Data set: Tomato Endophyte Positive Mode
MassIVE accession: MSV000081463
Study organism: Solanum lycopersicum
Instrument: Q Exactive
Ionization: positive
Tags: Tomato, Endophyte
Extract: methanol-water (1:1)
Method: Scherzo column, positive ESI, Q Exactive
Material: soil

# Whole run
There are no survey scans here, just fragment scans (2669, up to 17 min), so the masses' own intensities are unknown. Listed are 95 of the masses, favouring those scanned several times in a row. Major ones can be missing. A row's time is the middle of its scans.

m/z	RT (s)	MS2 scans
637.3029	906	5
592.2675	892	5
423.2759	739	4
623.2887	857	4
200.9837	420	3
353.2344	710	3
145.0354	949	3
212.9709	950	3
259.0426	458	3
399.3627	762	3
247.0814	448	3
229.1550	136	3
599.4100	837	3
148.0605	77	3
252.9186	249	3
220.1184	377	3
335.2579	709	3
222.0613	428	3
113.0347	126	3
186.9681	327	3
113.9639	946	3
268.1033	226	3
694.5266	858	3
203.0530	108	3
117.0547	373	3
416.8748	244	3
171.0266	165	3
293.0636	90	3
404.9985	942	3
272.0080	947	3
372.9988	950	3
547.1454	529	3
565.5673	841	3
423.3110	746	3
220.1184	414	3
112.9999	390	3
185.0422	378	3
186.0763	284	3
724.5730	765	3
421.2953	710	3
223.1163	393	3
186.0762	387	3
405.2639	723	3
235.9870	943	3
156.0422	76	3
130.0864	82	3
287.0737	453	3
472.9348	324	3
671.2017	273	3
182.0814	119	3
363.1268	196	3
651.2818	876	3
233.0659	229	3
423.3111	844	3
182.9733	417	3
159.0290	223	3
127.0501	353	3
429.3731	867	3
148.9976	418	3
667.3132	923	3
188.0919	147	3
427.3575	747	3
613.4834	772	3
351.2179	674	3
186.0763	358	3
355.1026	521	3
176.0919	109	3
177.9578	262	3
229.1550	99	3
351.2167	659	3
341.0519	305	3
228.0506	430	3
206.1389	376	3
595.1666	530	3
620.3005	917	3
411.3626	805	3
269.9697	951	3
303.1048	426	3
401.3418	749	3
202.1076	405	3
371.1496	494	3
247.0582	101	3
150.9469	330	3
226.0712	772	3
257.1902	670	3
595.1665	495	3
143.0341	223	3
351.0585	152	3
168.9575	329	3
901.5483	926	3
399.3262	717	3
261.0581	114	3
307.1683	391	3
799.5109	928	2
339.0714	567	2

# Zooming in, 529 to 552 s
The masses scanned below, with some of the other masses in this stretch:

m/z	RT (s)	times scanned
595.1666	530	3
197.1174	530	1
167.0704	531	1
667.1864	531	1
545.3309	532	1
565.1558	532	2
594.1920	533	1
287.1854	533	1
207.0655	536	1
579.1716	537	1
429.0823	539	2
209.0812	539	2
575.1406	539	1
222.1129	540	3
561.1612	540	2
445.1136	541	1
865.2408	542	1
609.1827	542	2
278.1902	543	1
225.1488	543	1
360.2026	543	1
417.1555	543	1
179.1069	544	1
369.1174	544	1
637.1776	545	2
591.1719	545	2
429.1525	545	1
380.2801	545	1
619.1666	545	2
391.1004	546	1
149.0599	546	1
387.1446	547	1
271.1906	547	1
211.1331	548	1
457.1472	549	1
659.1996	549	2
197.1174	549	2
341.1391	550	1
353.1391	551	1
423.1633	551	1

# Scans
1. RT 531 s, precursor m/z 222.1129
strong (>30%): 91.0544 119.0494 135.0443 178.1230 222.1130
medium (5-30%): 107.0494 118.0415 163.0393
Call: The ion is C12H16NO3+.
Annotated peaks:
- 91.0544: C7H7+
- 107.0494: C7H7O+
- 118.0415: C8H6O+•
- 119.0494: C8H7O+
- 135.0443: C8H7O2+
- 163.0393: C9H7O3+
- 178.1230: C11H16NO+
- 222.1130: C12H16NO3+ (precursor)

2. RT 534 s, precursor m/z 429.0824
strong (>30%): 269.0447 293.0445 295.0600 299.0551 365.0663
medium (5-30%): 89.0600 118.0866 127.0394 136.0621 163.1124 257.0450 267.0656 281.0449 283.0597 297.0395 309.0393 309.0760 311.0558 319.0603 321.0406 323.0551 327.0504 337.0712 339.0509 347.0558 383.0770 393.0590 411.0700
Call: The ion is C21H17O10+.
Annotated peaks:
- 127.0394: C6H7O3+
- 257.0450: C14H9O5+
- 267.0656: C16H11O4+
- 269.0447: C15H9O5+
- 281.0449: C16H9O5+
- 283.0597: C16H11O5+
- 293.0445: C17H9O5+
- 295.0600: C17H11O5+
- 297.0395: C16H9O6+
- 299.0551: C16H11O6+
- 309.0393: C17H9O6+
- 309.0760: C18H13O5+
- 311.0558: C17H11O6+
- 319.0603: C19H11O5+
- 323.0551: C18H11O6+
- 327.0504: C17H11O7+
- 337.0712: C19H13O6+
- 339.0509: C18H11O7+
- 347.0558: C20H11O6+
- 365.0663: C20H13O7+
- 383.0770: C20H15O8+
- 411.0700: C21H15O9+

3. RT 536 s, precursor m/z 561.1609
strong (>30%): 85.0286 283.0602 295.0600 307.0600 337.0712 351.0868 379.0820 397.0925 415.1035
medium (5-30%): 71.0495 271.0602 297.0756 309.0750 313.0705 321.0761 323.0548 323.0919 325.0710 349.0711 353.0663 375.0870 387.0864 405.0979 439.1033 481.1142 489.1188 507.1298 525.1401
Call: [M+H]+ of C27H28O13; probably cassiaoccidentalin A, CC1OC(c2c(O)cc3oc(-c4ccc(O)cc4)cc(=O)c3c2O)C(OC2OC(C)C(O)C(O)C2O)C(=O)C1O or a near isomer. Class: Flavonoids.
Annotated peaks:
- 71.0495: C4H7O+
- 85.0286: C4H5O2+
- 271.0602: C15H11O5+
- 283.0602: C16H11O5+
- 295.0600: C17H11O5+
- 297.0756: C17H13O5+
- 307.0600: C18H11O5+
- 309.0750: C18H13O5+
- 313.0705: C17H13O6+
- 321.0761: C19H13O5+
- 323.0548: C18H11O6+
- 323.0919: C19H15O5+
- 325.0710: C18H13O6+
- 337.0712: C19H13O6+
- 349.0711: C20H13O6+
- 351.0868: C20H15O6+
- 353.0663: C19H13O7+
- 379.0820: C21H15O7+
- 397.0925: C21H17O8+
- 415.1035: C21H19O9+
- 439.1033: C23H19O9+
- 481.1142: C25H21O10+
- 489.1188: C27H21O9+
- 507.1298: C27H23O10+
- 525.1401: C27H25O11+

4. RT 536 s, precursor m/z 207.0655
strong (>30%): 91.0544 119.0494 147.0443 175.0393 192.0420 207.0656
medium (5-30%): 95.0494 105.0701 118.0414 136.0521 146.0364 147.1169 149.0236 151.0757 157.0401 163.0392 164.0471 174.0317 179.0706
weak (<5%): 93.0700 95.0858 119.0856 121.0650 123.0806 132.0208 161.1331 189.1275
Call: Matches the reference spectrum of Sinapic acid. Formula C11H12O5, ion [M+H-H2O]+, structure COc1cc(C=CC(=O)O)cc(OC)c1O. Class: Phenylpropanoids and polyketides / Cinnamic acids and derivatives.
Annotated peaks:
- 91.0544: C7H7+ benzyl/tropylium
- 119.0494: C8H7O+
- 147.0443: C9H7O2+ coumaroyl acylium
- 149.0236: C8H5O3+
- 163.0392: C9H7O3+ caffeoyl acylium
- 164.0471: C9H8O3+•
- 175.0393: C10H7O3+
- 179.0706: C10H11O3+
- 192.0420: C10H8O4+•
- 207.0656: C11H11O4+ (precursor)

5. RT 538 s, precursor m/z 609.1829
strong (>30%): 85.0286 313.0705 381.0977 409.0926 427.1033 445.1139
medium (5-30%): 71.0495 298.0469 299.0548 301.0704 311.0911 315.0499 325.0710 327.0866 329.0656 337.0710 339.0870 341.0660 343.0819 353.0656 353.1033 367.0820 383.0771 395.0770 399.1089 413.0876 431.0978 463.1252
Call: Tentatively COc1cc2oc(-c3ccc(O)c(O)c3)cc(=O)c2c(O)c1C1OC(CO)C(O)C(O)C1OC1OC(C)C(O)C(O)C1O or a related isomer (C28H32O15, [M+H]+). Class: Flavonoids.
Annotated peaks:
- 71.0495: C4H7O+
- 85.0286: C4H5O2+
- 299.0548: C16H11O6+
- 301.0704: C16H13O6+
- 311.0911: C18H15O5+
- 313.0705: C17H13O6+
- 315.0499: C16H11O7+
- 325.0710: C18H13O6+
- 327.0866: C18H15O6+
- 329.0656: C17H13O7+
- 337.0710: C19H13O6+
- 339.0870: C19H15O6+
- 341.0660: C18H13O7+
- 343.0819: C18H15O7+
- 353.0656: C19H13O7+
- 353.1033: C20H17O6+
- 367.0820: C20H15O7+
- 381.0977: C21H17O7+
- 383.0771: C20H15O8+
- 399.1089: C21H19O8+
- 413.0876: C21H17O9+
- 427.1033: C22H19O9+
- 431.0978: C21H19O10+
- 445.1139: C22H21O10+
- 463.1252: C22H23O11+

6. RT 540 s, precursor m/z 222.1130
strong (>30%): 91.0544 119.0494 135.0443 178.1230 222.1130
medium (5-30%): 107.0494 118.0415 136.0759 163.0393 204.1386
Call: The ion is C12H16NO3+.
Annotated peaks:
- 91.0544: C7H7+
- 107.0494: C7H7O+
- 118.0415: C8H6O+•
- 119.0494: C8H7O+
- 135.0443: C8H7O2+
- 136.0759: C8H10NO+
- 163.0393: C9H7O3+
- 178.1230: C11H16NO+
- 222.1130: C12H16NO3+ (precursor)

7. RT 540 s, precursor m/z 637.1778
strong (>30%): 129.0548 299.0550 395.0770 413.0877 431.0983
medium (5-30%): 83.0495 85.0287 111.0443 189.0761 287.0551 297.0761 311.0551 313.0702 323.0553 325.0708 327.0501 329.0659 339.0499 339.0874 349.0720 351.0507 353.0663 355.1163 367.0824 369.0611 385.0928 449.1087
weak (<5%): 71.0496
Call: Ion C29H33O16+, likely [M+H]+ of C29H32O16; structure open.
Annotated peaks:
- 71.0496: C4H7O+
- 83.0495: C5H7O+
- 85.0287: C4H5O2+
- 111.0443: C6H7O2+
- 129.0548: C6H9O3+
- 189.0761: C8H13O5+
- 287.0551: C15H11O6+
- 297.0761: C17H13O5+
- 299.0550: C16H11O6+
- 311.0551: C17H11O6+
- 313.0702: C17H13O6+
- 323.0553: C18H11O6+
- 325.0708: C18H13O6+
- 327.0501: C17H11O7+
- 329.0659: C17H13O7+
- 339.0499: C18H11O7+
- 339.0874: C19H15O6+
- 349.0720: C20H13O6+
- 351.0507: C19H11O7+
- 353.0663: C19H13O7+
- 367.0824: C20H15O7+
- 369.0611: C19H13O8+
- 385.0928: C20H17O8+
- 395.0770: C21H15O8+
- 413.0877: C21H17O9+
- 431.0983: C21H19O10+
- 449.1087: C21H21O11+

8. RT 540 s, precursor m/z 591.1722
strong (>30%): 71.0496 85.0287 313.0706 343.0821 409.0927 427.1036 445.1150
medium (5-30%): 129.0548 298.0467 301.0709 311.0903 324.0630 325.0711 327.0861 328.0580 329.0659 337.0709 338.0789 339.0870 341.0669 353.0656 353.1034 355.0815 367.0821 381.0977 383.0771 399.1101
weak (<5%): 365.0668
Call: Appears at about the same time as scan 5, and the two masses fit one molecule, C28H32O15, as [M+H]+ there and [M+H-H2O]+ here. The ion is then C28H31O14+.
Annotated peaks:
- 71.0496: C4H7O+
- 85.0287: C4H5O2+
- 129.0548: C6H9O3+
- 301.0709: C16H13O6+
- 313.0706: C17H13O6+
- 325.0711: C18H13O6+
- 327.0861: C18H15O6+
- 329.0659: C17H13O7+
- 337.0709: C19H13O6+
- 339.0870: C19H15O6+
- 341.0669: C18H13O7+
- 343.0821: C18H15O7+
- 353.0656: C19H13O7+
- 353.1034: C20H17O6+
- 355.0815: C19H15O7+
- 365.0668: C20H13O7+
- 381.0977: C21H17O7+
- 383.0771: C20H15O8+
- 409.0927: C22H17O8+
- 427.1036: C22H19O9+
- 445.1150: C22H21O10+

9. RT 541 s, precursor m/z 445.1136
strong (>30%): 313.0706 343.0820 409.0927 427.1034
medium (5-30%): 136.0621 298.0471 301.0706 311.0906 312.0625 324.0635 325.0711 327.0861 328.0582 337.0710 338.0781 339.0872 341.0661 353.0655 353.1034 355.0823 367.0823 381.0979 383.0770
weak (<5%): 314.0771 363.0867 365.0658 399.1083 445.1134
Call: Ion C22H21O10+, likely [M+H]+ of C22H20O10; structure open. Class: Flavonoids.
Annotated peaks:
- 298.0471: C16H10O6+•
- 301.0706: C16H13O6+
- 311.0906: C18H15O5+
- 313.0706: C17H13O6+
- 325.0711: C18H13O6+
- 327.0861: C18H15O6+
- 337.0710: C19H13O6+
- 339.0872: C19H15O6+
- 341.0661: C18H13O7+
- 343.0820: C18H15O7+
- 353.0655: C19H13O7+
- 353.1034: C20H17O6+
- 355.0823: C19H15O7+
- 363.0867: C21H15O6+
- 365.0658: C20H13O7+
- 367.0823: C20H15O7+
- 381.0979: C21H17O7+
- 383.0770: C20H15O8+
- 399.1083: C21H19O8+
- 409.0927: C22H17O8+
- 427.1034: C22H19O9+
- 445.1134: C22H21O10+ (precursor)

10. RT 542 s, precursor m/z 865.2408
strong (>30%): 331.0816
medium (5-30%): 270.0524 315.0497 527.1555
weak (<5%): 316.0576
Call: Tentative composition C39H45O22+.
Annotated peaks:
- 315.0497: C16H11O7+
- 331.0816: C17H15O7+
- 527.1555: C27H27O11+

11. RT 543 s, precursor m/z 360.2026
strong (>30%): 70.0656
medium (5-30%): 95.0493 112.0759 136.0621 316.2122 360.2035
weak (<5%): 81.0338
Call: Precursor loses CO2 to 316.2122. Candidate ion formulas, none certain: C17H30NO7+, score 0.59. Assuming C17H30NO7+: fragment formulas: 316.2122 C16H30NO5+, 95.0493 C6H7O+, 81.0338 C5H5O+. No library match.

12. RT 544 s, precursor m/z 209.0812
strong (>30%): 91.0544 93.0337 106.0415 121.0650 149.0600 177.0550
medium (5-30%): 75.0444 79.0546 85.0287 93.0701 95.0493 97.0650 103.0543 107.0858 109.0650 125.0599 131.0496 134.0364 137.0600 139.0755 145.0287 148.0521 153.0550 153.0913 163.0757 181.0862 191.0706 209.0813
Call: The ion is C11H13O4+.
Annotated peaks:
- 75.0444: C3H7O2+
- 79.0546: C6H7+
- 85.0287: C4H5O2+
- 91.0544: C7H7+
- 93.0337: C6H5O+
- 93.0701: C7H9+
- 95.0493: C6H7O+
- 97.0650: C6H9O+
- 103.0543: C8H7+
- 106.0415: C7H6O+•
- 107.0858: C8H11+
- 109.0650: C7H9O+
- 121.0650: C8H9O+
- 125.0599: C7H9O2+
- 131.0496: C9H7O+
- 134.0364: C8H6O2+•
- 137.0600: C8H9O2+
- 139.0755: C8H11O2+
- 145.0287: C9H5O2+
- 149.0600: C9H9O2+
- 153.0550: C8H9O3+
- 153.0913: C9H13O2+
- 163.0757: C10H11O2+
- 177.0550: C10H9O3+
- 181.0862: C10H13O3+
- 191.0706: C11H11O3+
- 209.0813: C11H13O4+ (precursor)

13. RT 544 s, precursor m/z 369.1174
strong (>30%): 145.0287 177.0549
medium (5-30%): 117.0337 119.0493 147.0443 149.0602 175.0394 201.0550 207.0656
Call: [M+H]+ of C17H20O9; probably 4-Feruloylquinic acid, COc1cc(C=CC(=O)OC2C(O)CC(O)(C(=O)O)CC2O)ccc1O or a near isomer.
Chance of each structure for C17H20O9 [M+H]+:
- 4-Feruloylquinic acid, COc1cc(C=CC(=O)OC2C(O)CC(O)(C(=O)O)CC2O)ccc1O 0.17
- 3-O-Feruloylquinic acid, COc1cc(C=CC(=O)OC2CC(O)(C(=O)O)CC(O)C2O)ccc1O 0.13
- Methyl chlorogenate, COC(=O)C1(O)CC(O)C(O)C(OC(=O)C=Cc2ccc(O)c(O)c2)C1 0.09
- COc1cc(C=CC(=O)OC2CC(O)(OC=O)CC(O)C2O)ccc1O 0.04
- other 0.57
Annotated peaks:
- 117.0337: C8H5O+
- 119.0493: C8H7O+
- 145.0287: C9H5O2+
- 147.0443: C9H7O2+
- 149.0602: C9H9O2+
- 175.0394: C10H7O3+
- 177.0549: C10H9O3+
- 201.0550: C12H9O3+
- 207.0656: C11H11O4+

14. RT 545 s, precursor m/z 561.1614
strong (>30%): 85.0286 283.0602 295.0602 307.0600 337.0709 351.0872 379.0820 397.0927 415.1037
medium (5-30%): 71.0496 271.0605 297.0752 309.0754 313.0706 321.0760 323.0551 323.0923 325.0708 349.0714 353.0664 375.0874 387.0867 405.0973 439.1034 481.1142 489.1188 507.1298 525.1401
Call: [M+H]+ of C27H28O13; probably cassiaoccidentalin A, CC1OC(c2c(O)cc3oc(-c4ccc(O)cc4)cc(=O)c3c2O)C(OC2OC(C)C(O)C(O)C2O)C(=O)C1O or a near isomer. Class: Flavonoids.
Annotated peaks:
- 71.0496: C4H7O+
- 85.0286: C4H5O2+
- 271.0605: C15H11O5+
- 283.0602: C16H11O5+
- 295.0602: C17H11O5+
- 297.0752: C17H13O5+
- 307.0600: C18H11O5+
- 309.0754: C18H13O5+
- 313.0706: C17H13O6+
- 321.0760: C19H13O5+
- 323.0551: C18H11O6+
- 323.0923: C19H15O5+
- 325.0708: C18H13O6+
- 337.0709: C19H13O6+
- 349.0714: C20H13O6+
- 351.0872: C20H15O6+
- 353.0664: C19H13O7+
- 379.0820: C21H15O7+
- 397.0927: C21H17O8+
- 415.1037: C21H19O9+
- 439.1034: C23H19O9+
- 481.1142: C25H21O10+
- 489.1188: C27H21O9+
- 507.1298: C27H23O10+
- 525.1401: C27H25O11+

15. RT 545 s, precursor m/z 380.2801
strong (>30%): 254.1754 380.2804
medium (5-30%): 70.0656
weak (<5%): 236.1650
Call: The ion is C22H38NO4+. This scan alone may not settle the call.
Annotated peaks:
- 70.0656: C4H8N+
- 236.1650: C14H22NO2+
- 254.1754: C14H24NO3+
- 380.2804: C22H38NO4+ (precursor)

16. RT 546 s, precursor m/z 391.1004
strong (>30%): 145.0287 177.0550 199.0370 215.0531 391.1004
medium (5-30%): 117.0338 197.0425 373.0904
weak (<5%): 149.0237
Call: Appears at about the same time as scan 13, and the two masses fit one molecule, C17H20O9, as [M+H]+ there and [M+Na]+ here. Without that clue: [M+Na]+ of C17H20O9, probably 3-O-Feruloylquinic acid, COc1cc(C=CC(=O)OC2CC(O)(C(=O)O)CC(O)C2O)ccc1O. Class: Organooxygen compounds.
Chance of each structure for C17H20O9 [M+Na]+:
- 3-O-Feruloylquinic acid, COc1cc(C=CC(=O)OC2CC(O)(C(=O)O)CC(O)C2O)ccc1O 0.71
- 4-Feruloylquinic acid, COc1cc(C=CC(=O)OC2C(O)CC(O)(C(=O)O)CC2O)ccc1O 0.09
- other 0.20
Annotated peaks:
- 117.0338: C8H5O+
- 145.0287: C9H5O2+
- 149.0237: C8H5O3+
- 177.0550: C10H9O3+ feruloyl acylium
- 197.0425: C7H10NaO5+
- 199.0370: C10H8NaO3+
- 215.0531: C7H12NaO6+
- 373.0904: C17H18NaO8+
- 391.1004: C17H20NaO9+ (precursor)

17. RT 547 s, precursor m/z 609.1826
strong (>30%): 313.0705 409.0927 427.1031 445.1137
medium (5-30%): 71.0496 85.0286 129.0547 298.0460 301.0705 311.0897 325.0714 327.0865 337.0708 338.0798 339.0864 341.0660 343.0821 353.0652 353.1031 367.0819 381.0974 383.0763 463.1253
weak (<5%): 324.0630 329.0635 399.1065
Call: Tentatively COc1cc2oc(-c3ccc(O)c(O)c3)cc(=O)c2c(O)c1C1OC(CO)C(O)C(O)C1OC1OC(C)C(O)C(O)C1O or a related isomer (C28H32O15, [M+H]+). Class: Flavonoids.
Annotated peaks:
- 71.0496: C4H7O+
- 85.0286: C4H5O2+
- 129.0547: C6H9O3+
- 301.0705: C16H13O6+
- 313.0705: C17H13O6+
- 325.0714: C18H13O6+
- 327.0865: C18H15O6+
- 337.0708: C19H13O6+
- 339.0864: C19H15O6+
- 341.0660: C18H13O7+
- 343.0821: C18H15O7+
- 353.0652: C19H13O7+
- 353.1031: C20H17O6+
- 367.0819: C20H15O7+
- 381.0974: C21H17O7+
- 383.0763: C20H15O8+
- 399.1065: C21H19O8+
- 427.1031: C22H19O9+
- 445.1137: C22H21O10+
- 463.1253: C22H23O11+

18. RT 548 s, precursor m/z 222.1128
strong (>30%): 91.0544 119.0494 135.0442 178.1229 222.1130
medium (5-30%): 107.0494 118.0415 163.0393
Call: The ion is C12H16NO3+.
Annotated peaks:
- 91.0544: C7H7+
- 107.0494: C7H7O+
- 118.0415: C8H6O+•
- 119.0494: C8H7O+
- 135.0442: C8H7O2+
- 163.0393: C9H7O3+
- 178.1229: C11H16NO+
- 222.1130: C12H16NO3+ (precursor)

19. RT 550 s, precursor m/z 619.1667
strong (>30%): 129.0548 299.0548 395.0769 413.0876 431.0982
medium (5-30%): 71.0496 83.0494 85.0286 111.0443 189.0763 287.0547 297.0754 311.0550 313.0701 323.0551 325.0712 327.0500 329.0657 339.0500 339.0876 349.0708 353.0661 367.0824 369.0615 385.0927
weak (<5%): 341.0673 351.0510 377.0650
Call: Elutes with scan 7, and the two masses fit one molecule, C29H32O16, as [M+H]+ there and [M+H-H2O]+ here. That would make the ion C29H31O15+.
Chance of each structure for C29H30O15 [M+H]+:
- CC(=O)OC1C(O)C(C)OC(OC2C(=O)C(O)C(C)OC2c2c(O)cc3oc(-c4ccc(O)c(O)c4)cc(=O)c3c2O)C1O (in silico) 0.12
- CC(=O)OC1C(C)OC(OC2C(=O)C(O)C(C)OC2c2c(O)cc3oc(-c4ccc(O)c(O)c4)cc(=O)c3c2O)C(O)C1O (in silico) 0.03
- other 0.85
Annotated peaks:
- 71.0496: C4H7O+
- 83.0494: C5H7O+
- 85.0286: C4H5O2+
- 111.0443: C6H7O2+
- 129.0548: C6H9O3+
- 189.0763: C8H13O5+
- 287.0547: C15H11O6+
- 297.0754: C17H13O5+
- 299.0548: C16H11O6+
- 311.0550: C17H11O6+
- 313.0701: C17H13O6+
- 323.0551: C18H11O6+
- 325.0712: C18H13O6+
- 327.0500: C17H11O7+
- 329.0657: C17H13O7+
- 339.0500: C18H11O7+
- 339.0876: C19H15O6+
- 341.0673: C18H13O7+
- 349.0708: C20H13O6+
- 351.0510: C19H11O7+
- 353.0661: C19H13O7+
- 367.0824: C20H15O7+
- 369.0615: C19H13O8+
- 377.0650: C21H13O7+
- 385.0927: C20H17O8+
- 395.0769: C21H15O8+
- 413.0876: C21H17O9+
- 431.0982: C21H19O10+

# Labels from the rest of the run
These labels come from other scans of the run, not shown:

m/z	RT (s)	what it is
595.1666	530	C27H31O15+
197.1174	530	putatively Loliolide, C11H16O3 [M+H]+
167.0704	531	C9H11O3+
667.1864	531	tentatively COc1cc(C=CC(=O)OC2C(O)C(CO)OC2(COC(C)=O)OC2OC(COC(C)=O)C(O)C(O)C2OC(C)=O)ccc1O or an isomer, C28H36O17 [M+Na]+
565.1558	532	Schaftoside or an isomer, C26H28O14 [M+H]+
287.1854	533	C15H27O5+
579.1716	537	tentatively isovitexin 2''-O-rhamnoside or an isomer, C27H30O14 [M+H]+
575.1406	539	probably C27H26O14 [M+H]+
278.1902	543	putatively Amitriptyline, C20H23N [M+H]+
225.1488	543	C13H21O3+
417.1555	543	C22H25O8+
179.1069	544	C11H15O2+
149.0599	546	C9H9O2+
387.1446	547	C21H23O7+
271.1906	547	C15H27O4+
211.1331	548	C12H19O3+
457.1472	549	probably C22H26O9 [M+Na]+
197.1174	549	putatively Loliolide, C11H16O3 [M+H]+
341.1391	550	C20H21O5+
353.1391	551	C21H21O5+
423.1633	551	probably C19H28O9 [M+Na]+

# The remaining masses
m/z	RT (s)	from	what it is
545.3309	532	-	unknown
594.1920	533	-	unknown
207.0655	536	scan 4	putatively Sinapic acid, C11H12O5 [M+H-H2O]+
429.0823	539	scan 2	C21H17O10+
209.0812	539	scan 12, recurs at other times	C11H13O4+ (perhaps background, or a peak's tail)
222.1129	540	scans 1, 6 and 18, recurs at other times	C12H16NO3+ (perhaps background, or a peak's tail)
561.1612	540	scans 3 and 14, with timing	likely cassiaoccidentalin A or an isomer, C27H28O13 [M+H]+, though it may just be [M+H-H2O]+ of the molecule that gives 579.1716 (tentatively isovitexin 2''-O-rhamnoside or an isomer)
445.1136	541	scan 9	probably C22H20O10 [M+H]+
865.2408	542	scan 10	tentatively C39H45O22+
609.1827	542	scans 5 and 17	tentatively COc1cc2oc(-c3ccc(O)c(O)c3)cc(=O)c2c(O)c1C1OC(CO)C(O)C(O)C1OC1OC(C)C(O)C(O)C1O or an isomer, C28H32O15 [M+H]+
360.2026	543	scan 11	unknown
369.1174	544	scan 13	likely 4-Feruloylquinic acid or an isomer, C17H20O9 [M+H]+
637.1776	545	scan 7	probably C29H32O16 [M+H]+
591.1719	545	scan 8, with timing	probably [M+H-H2O]+ of the molecule that gives 609.1827 (C28H32O15)
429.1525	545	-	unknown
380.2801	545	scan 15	probably C22H38NO4+
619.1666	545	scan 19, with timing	probably [M+H-H2O]+ of the molecule that gives 637.1776 (C29H32O16)
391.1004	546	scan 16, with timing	likely 3-O-Feruloylquinic acid, C17H20O9 [M+Na]+, though it may just be [M+Na]+ of the molecule that gives 369.1174 (likely 4-Feruloylquinic acid or an isomer)
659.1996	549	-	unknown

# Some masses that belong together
- At 542 s, 2 masses probably come from one molecule, tentatively COc1cc2oc(-c3ccc(O)c(O)c3)cc(=O)c2c(O)c1C1OC(CO)C(O)C(O)C1OC1OC(C)C(O)C(O)C1O or an isomer (C28H32O15): 609.1827 [M+H]+ and 591.1719 [M+H-H2O]+.
- At 545 s, 2 masses probably come from one molecule, C29H32O16: 637.1776 [M+H]+ and 619.1666 [M+H-H2O]+.